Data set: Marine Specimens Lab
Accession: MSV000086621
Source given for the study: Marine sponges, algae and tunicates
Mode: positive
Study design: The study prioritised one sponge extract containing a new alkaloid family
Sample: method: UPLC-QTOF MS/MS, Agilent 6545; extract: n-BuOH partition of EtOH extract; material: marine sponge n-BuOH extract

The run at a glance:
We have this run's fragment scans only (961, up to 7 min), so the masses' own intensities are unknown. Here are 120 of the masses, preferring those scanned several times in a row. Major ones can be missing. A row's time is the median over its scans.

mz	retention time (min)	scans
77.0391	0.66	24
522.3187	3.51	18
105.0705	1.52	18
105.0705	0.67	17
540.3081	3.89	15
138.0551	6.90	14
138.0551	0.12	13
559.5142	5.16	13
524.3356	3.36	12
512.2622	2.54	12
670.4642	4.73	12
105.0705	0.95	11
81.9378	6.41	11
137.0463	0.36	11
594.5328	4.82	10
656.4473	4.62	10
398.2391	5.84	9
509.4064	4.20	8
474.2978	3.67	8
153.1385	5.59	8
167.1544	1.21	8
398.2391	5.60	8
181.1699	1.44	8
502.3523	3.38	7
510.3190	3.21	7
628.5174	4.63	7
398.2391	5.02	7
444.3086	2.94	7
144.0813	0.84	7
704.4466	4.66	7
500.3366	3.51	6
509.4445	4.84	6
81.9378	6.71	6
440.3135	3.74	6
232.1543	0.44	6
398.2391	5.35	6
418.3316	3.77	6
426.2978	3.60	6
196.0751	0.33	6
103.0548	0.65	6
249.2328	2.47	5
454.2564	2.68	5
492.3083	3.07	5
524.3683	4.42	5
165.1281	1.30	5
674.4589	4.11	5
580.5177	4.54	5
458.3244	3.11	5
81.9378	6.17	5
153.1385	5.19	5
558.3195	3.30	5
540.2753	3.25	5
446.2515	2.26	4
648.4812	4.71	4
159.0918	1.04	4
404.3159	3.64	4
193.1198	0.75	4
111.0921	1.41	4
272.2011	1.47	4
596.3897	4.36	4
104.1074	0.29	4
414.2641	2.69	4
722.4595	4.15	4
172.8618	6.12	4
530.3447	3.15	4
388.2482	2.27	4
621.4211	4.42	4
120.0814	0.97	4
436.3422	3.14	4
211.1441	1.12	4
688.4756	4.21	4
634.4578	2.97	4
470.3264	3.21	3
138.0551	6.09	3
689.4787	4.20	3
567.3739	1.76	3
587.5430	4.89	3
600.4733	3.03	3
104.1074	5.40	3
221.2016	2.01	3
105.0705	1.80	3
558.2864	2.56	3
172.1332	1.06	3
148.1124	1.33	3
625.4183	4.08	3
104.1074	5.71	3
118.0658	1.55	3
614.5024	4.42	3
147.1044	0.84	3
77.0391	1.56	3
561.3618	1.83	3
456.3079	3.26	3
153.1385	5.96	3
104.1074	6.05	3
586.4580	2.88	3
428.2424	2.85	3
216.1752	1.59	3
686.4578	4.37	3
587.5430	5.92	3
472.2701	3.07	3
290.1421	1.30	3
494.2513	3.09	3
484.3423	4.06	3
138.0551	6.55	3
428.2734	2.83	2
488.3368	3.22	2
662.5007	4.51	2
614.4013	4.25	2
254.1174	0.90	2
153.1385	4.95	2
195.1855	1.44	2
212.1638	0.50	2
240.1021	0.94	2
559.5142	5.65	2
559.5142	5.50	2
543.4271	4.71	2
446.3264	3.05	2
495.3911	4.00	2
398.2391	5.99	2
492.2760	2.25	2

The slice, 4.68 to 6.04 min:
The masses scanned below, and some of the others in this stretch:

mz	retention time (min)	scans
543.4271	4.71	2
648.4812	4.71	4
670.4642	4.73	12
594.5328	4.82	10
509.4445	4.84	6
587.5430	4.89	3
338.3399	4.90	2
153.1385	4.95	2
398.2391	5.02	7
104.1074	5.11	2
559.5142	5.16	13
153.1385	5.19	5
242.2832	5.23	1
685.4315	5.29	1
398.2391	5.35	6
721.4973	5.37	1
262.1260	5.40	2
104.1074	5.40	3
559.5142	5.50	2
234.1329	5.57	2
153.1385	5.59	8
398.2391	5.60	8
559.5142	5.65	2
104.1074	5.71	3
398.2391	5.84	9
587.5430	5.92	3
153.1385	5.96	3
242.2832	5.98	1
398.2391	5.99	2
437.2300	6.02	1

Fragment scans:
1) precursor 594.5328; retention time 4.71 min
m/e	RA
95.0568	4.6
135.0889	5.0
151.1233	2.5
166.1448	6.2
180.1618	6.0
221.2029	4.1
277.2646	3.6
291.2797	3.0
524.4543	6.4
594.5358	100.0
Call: By mass alone: 151.1233 C9H15N2+.

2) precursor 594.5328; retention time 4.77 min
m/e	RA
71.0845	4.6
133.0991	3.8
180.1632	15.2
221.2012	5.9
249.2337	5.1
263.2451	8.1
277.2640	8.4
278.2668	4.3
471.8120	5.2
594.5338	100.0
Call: By mass alone: 71.0845 C5H11+.

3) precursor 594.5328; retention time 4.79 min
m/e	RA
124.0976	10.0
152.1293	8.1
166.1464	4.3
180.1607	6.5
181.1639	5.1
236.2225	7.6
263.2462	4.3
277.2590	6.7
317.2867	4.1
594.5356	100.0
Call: Unassigned.

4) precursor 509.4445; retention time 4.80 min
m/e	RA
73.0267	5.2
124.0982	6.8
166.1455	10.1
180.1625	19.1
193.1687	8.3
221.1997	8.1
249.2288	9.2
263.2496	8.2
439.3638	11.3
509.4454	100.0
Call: Tentative formulas, best first: C34H57N2O+ 0.36.

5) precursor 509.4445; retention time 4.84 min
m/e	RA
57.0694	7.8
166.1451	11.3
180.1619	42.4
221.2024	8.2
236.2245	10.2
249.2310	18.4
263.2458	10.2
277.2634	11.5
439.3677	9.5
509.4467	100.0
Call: By mass alone: 57.0694 C4H9+.

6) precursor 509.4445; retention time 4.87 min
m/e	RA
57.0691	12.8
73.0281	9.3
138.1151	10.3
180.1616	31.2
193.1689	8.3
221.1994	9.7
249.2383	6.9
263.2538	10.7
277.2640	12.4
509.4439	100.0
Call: By mass alone: 73.0281 C3H5O2+, 57.0691 C4H9+.

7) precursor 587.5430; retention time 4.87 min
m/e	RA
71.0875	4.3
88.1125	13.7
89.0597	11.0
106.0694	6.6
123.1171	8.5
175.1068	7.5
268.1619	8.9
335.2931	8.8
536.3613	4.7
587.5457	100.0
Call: Tentatively N-[2-(hexadecanoylamino)ethyl]octadecanamide, CCCCCCCCCCCCCCCCCC(=O)NCCNC(=O)CCCCCCCCCCCCCCC or a related isomer (C36H72N2O2, [M+Na]+). Another ion of the same compound would help confirm this.
Peak formulas, by exact mass:
m/z 88.1125 C5H14N+
m/z 123.1171 C9H15+
m/z 587.5457 C36H72N2NaO2+ precursor

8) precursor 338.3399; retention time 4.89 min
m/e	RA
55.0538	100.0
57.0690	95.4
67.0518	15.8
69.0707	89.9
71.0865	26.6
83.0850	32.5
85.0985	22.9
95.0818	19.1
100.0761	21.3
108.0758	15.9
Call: Likely formula C22H43NO ([M+H]+, ion C22H44NO+).
Peak formulas, by exact mass:
m/z 55.0538 C4H7+
m/z 57.0690 C4H9+
m/z 69.0707 C5H9+
m/z 71.0865 C5H11+
m/z 83.0850 C6H11+
m/z 100.0761 C5H10NO+

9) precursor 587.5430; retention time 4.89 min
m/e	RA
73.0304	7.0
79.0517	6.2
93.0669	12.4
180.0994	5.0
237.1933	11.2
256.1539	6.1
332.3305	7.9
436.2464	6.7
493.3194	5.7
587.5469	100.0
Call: Tentatively N-[2-(hexadecanoylamino)ethyl]octadecanamide, CCCCCCCCCCCCCCCCCC(=O)NCCNC(=O)CCCCCCCCCCCCCCC or a related isomer (C36H72N2O2, [M+Na]+). Another ion of the same compound would help confirm this.
Peak formulas, by exact mass:
m/z 180.0994 C8H15NNaO2+
m/z 237.1933 C12H26N2NaO+
m/z 587.5469 C36H72N2NaO2+ precursor

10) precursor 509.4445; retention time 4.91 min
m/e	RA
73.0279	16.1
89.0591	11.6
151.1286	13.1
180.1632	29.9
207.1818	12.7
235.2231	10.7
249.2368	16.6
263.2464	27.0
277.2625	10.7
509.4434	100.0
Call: By mass alone: 89.0591 C4H9O2+, 73.0279 C3H5O2+. Possible markers: 89.0591 (polyethylene glycol unit).

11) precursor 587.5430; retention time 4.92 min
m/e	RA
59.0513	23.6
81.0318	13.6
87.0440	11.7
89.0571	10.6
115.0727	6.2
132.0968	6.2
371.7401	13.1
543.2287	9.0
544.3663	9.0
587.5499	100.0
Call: Ion formula probably C36H72N2NaO2+. Another ion of the same compound would help confirm this.

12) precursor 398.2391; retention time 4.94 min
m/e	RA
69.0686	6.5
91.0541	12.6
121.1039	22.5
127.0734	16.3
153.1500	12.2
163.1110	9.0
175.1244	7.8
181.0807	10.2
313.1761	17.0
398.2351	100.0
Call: By mass alone: 91.0541 C7H7+, 69.0686 C5H9+. Possible markers: 91.0541 (benzyl or tropylium).

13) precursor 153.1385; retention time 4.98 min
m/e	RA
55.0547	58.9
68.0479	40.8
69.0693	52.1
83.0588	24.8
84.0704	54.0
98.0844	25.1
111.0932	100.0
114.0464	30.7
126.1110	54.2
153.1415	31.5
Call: The ion is C9H17N2+. Much of the strong signal is not assigned to this ion.

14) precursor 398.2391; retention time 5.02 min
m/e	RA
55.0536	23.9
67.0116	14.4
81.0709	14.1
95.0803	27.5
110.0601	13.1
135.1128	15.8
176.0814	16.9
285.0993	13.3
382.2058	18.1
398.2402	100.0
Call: By mass alone: 81.0709 C6H9+, 55.0536 C4H7+.

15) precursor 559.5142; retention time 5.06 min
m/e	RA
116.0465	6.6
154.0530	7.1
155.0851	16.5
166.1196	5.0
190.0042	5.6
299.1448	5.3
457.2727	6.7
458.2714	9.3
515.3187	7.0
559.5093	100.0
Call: Unassigned.

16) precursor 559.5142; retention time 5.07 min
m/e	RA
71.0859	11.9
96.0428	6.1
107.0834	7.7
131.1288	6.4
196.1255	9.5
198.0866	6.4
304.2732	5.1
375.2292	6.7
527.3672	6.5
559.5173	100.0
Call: By mass alone: 131.1288 C5H15N4+, 71.0859 C5H11+.

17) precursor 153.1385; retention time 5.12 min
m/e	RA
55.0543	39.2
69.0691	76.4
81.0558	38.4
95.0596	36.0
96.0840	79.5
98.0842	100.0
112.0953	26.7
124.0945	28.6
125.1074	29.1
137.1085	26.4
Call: Neutral losses: C2H4 to 125.1074. By mass alone: 137.1085 C8H13N2+, 125.1074 C7H13N2+, 69.0691 C5H9+, 55.0543 C4H7+.

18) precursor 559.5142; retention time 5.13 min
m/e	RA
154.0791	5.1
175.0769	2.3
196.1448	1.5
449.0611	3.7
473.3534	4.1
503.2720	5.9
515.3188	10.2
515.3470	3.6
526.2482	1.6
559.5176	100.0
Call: Ion formula probably C34H68N2NaO2+. Another ion of the same compound would help confirm this.

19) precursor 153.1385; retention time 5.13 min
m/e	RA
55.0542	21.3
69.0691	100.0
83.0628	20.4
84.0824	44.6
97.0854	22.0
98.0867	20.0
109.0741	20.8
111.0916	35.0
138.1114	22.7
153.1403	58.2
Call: Neutral losses: C3H6 to 111.0916. By mass alone: 111.0916 C6H11N2+, 69.0691 C5H9+, 55.0542 C4H7+.

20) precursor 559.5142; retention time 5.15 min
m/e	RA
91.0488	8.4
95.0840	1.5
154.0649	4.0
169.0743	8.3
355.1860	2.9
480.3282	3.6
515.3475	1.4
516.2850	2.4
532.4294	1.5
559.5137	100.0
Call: The ion is C34H68N2NaO2+. Another ion of the same compound would help confirm this.

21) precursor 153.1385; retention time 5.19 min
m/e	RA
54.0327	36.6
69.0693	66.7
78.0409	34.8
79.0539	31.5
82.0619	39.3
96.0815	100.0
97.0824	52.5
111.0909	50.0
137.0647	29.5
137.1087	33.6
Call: The ion is C9H17N2+. Much of the strong signal is not assigned to this ion.

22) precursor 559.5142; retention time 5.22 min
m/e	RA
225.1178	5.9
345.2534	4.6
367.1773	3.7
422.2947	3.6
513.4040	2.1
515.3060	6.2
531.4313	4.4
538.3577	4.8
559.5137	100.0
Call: The ion is C34H68N2NaO2+. Another ion of the same compound would help confirm this.

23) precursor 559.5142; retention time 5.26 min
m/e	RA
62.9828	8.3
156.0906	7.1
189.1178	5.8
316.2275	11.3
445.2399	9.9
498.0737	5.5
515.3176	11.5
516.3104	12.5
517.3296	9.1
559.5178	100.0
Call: The ion is C34H68N2NaO2+. Another ion of the same compound would help confirm this.

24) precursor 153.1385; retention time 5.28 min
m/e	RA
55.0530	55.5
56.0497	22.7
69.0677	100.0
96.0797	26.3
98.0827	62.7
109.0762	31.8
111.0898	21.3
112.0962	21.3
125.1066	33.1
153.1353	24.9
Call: The ion is C9H17N2+. A better scan would help confirm this.
Peak formulas, by exact mass:
m/z 55.0530 C4H7+ (C5H10N2 lost)
m/z 56.0497 C3H6N+ (C6H11N lost)
m/z 96.0797 C6H10N+ (C3H7N lost)
m/z 109.0762 C6H9N2+ (C3H8 lost)
m/z 125.1066 C7H13N2+ (C2H4 lost)

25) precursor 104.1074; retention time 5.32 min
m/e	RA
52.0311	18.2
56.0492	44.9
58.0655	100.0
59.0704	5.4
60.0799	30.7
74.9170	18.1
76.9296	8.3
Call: Tentatively Choline, C[N+](C)(C)CCO (C5H14NO, [M]+).
Structure candidates for C5H14NO [M]+, most likely first:
Choline, C[N+](C)(C)CCO, p=0.52
none of these, p=0.48
Peak formulas, by exact mass:
m/z 56.0492 C3H6N+
m/z 58.0655 C3H8N+ (C2H6O lost)
m/z 60.0799 C3H10N+ (C2H4O lost)

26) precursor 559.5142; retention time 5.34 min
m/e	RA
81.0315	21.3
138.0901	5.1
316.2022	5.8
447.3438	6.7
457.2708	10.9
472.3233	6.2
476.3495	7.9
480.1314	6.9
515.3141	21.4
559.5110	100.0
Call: The ion is C34H68N2NaO2+. Another ion of the same compound would help confirm this.

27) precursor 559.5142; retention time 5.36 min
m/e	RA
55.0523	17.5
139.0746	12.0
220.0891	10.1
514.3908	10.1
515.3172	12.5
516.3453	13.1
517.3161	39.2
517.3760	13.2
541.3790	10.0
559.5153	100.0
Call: The ion is C34H68N2NaO2+. Another ion of the same compound would help confirm this.

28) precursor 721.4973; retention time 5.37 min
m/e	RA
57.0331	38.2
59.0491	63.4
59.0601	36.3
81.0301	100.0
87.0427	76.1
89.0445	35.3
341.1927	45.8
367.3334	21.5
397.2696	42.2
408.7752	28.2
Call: By mass alone: 87.0427 C4H7O2+, 59.0601 C2H7N2+, 59.0491 C3H7O+, 57.0331 C3H5O+.

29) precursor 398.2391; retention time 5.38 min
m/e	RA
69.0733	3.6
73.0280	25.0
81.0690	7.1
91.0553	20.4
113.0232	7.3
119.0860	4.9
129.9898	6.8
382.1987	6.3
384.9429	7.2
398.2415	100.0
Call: By mass alone: 119.0860 C9H11+, 113.0232 C5H5O3+, 73.0280 C3H5O2+.

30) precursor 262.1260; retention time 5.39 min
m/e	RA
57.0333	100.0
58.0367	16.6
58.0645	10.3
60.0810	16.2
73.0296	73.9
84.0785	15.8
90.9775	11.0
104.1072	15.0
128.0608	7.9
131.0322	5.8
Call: Ion formula probably C11H20NO6+.
Peak formulas, by exact mass:
m/z 57.0333 C3H5O+
m/z 58.0645 C3H8N+
m/z 60.0810 C3H10N+
m/z 73.0296 C3H5O2+
m/z 104.1072 C5H14NO+
m/z 131.0322 C5H7O4+

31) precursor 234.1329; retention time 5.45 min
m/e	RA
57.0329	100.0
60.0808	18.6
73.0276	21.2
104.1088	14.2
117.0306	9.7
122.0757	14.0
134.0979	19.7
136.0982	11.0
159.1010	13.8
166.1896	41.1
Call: Ion formula probably C10H20NO5+.
Peak formulas, by exact mass:
m/z 57.0329 C3H5O+
m/z 60.0808 C3H10N+
m/z 73.0276 C3H5O2+
m/z 159.1010 C8H15O3+ (C2H5NO2 lost)

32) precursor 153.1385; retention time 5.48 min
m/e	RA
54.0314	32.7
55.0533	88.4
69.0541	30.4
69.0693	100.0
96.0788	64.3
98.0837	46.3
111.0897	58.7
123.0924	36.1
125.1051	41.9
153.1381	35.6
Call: The ion is C9H17N2+. A better scan would help confirm this.

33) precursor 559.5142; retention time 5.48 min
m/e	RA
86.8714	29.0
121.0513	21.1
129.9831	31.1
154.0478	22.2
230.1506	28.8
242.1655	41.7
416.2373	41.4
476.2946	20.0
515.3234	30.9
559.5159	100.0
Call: The ion is C34H68N2NaO2+. Another ion of the same compound would help confirm this.

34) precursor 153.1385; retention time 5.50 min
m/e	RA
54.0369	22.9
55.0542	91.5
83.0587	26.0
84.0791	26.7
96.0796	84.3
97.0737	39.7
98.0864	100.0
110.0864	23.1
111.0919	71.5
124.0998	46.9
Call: The ion is C9H17N2+. Likely class: Azepanes. A better scan would help confirm this.
Peak formulas, by exact mass:
m/z 55.0542 C4H7+ (C5H10N2 lost)
m/z 96.0796 C6H10N+ (C3H7N lost)
m/z 111.0919 C6H11N2+ (C3H6 lost)

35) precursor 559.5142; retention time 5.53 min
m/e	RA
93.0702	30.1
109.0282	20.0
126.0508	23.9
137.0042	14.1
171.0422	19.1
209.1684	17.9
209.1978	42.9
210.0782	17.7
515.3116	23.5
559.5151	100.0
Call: Ion formula probably C34H68N2NaO2+. Another ion of the same compound would help confirm this.

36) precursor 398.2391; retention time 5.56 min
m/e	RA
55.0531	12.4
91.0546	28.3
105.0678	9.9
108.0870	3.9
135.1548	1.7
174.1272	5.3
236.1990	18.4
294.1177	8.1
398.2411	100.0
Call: Ion formula probably C23H32N3O3+. A better scan would help confirm this.
Peak formulas, by exact mass:
m/z 55.0531 C4H7+
m/z 91.0546 C7H7+
m/z 174.1272 C12H16N+
m/z 236.1990 C15H26NO+
m/z 398.2411 C23H32N3O3+ precursor

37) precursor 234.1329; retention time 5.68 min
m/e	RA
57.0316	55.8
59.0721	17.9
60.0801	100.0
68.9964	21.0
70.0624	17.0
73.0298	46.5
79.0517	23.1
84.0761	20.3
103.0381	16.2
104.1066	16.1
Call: The ion is C10H20NO5+.
Structure candidates, most likely first:
C[N+](C)(C)CCOC(=O)C(O)CCC(=O)O as [M]+ (in silico), p=0.09
Hydroxypropionylcarnitine, C[N+](C)(C)CC(CC(=O)[O-])OC(=O)CCO as [M+H]+, p=0.06
none of these, p=0.85
Peak formulas, by exact mass:
m/z 60.0801 C3H10N+
m/z 68.9964 C3HO2+
m/z 73.0298 C3H5O2+
m/z 103.0381 C4H7O3+
m/z 104.1066 C5H14NO+

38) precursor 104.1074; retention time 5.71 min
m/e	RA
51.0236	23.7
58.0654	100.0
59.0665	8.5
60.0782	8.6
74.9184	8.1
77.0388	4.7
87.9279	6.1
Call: The ion is C5H14NO+. A better scan would help confirm this.
Peak formulas, by exact mass:
m/z 58.0654 C3H8N+ (C2H6O lost)

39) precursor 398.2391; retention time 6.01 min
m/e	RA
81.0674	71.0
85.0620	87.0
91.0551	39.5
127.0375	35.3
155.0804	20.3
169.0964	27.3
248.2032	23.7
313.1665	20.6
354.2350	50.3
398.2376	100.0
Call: Ion formula probably C21H33N3NaO3+. Another ion of the same compound would help confirm this.
Peak formulas, by exact mass:
m/z 91.0551 C7H7+
m/z 155.0804 C7H11N2O2+
m/z 169.0964 C8H13N2O2+
m/z 398.2376 C21H33N3NaO3+ precursor

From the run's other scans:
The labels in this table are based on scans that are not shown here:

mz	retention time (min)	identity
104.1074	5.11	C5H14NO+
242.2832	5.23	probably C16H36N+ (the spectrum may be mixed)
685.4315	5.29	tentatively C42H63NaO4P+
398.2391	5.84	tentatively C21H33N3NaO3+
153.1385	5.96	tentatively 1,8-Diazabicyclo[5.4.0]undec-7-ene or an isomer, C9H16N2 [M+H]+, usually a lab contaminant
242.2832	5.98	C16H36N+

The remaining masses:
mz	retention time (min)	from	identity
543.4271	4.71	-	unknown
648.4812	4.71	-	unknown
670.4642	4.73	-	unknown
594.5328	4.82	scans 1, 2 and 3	unknown
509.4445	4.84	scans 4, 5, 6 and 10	unknown
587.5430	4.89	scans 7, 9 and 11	tentatively N-[2-(hexadecanoylamino)ethyl]octadecanamide or an isomer, C36H72N2O2 [M+Na]+, usually a lab contaminant
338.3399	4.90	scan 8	probably C22H43NO [M+H]+
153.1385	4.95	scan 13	probably C9H17N2+ (the spectrum may be mixed)
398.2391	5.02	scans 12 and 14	unknown
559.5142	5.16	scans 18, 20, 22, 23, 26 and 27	tentatively C34H68N2NaO2+
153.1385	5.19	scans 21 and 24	probably C9H17N2+ (the spectrum may be mixed)
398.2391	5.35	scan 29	unknown
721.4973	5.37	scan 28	unknown
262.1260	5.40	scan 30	tentatively C11H20NO6+
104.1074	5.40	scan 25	tentatively Choline, C5H14NO [M]+
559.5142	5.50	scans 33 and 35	probably C34H68N2NaO2+
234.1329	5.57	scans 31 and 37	tentatively C10H20NO5+
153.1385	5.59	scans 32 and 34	probably C9H17N2+
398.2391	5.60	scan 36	tentatively C23H32N3O3+
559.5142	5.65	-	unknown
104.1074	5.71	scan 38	probably C5H14NO+
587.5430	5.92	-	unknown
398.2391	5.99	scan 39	tentatively C21H33N3NaO3+
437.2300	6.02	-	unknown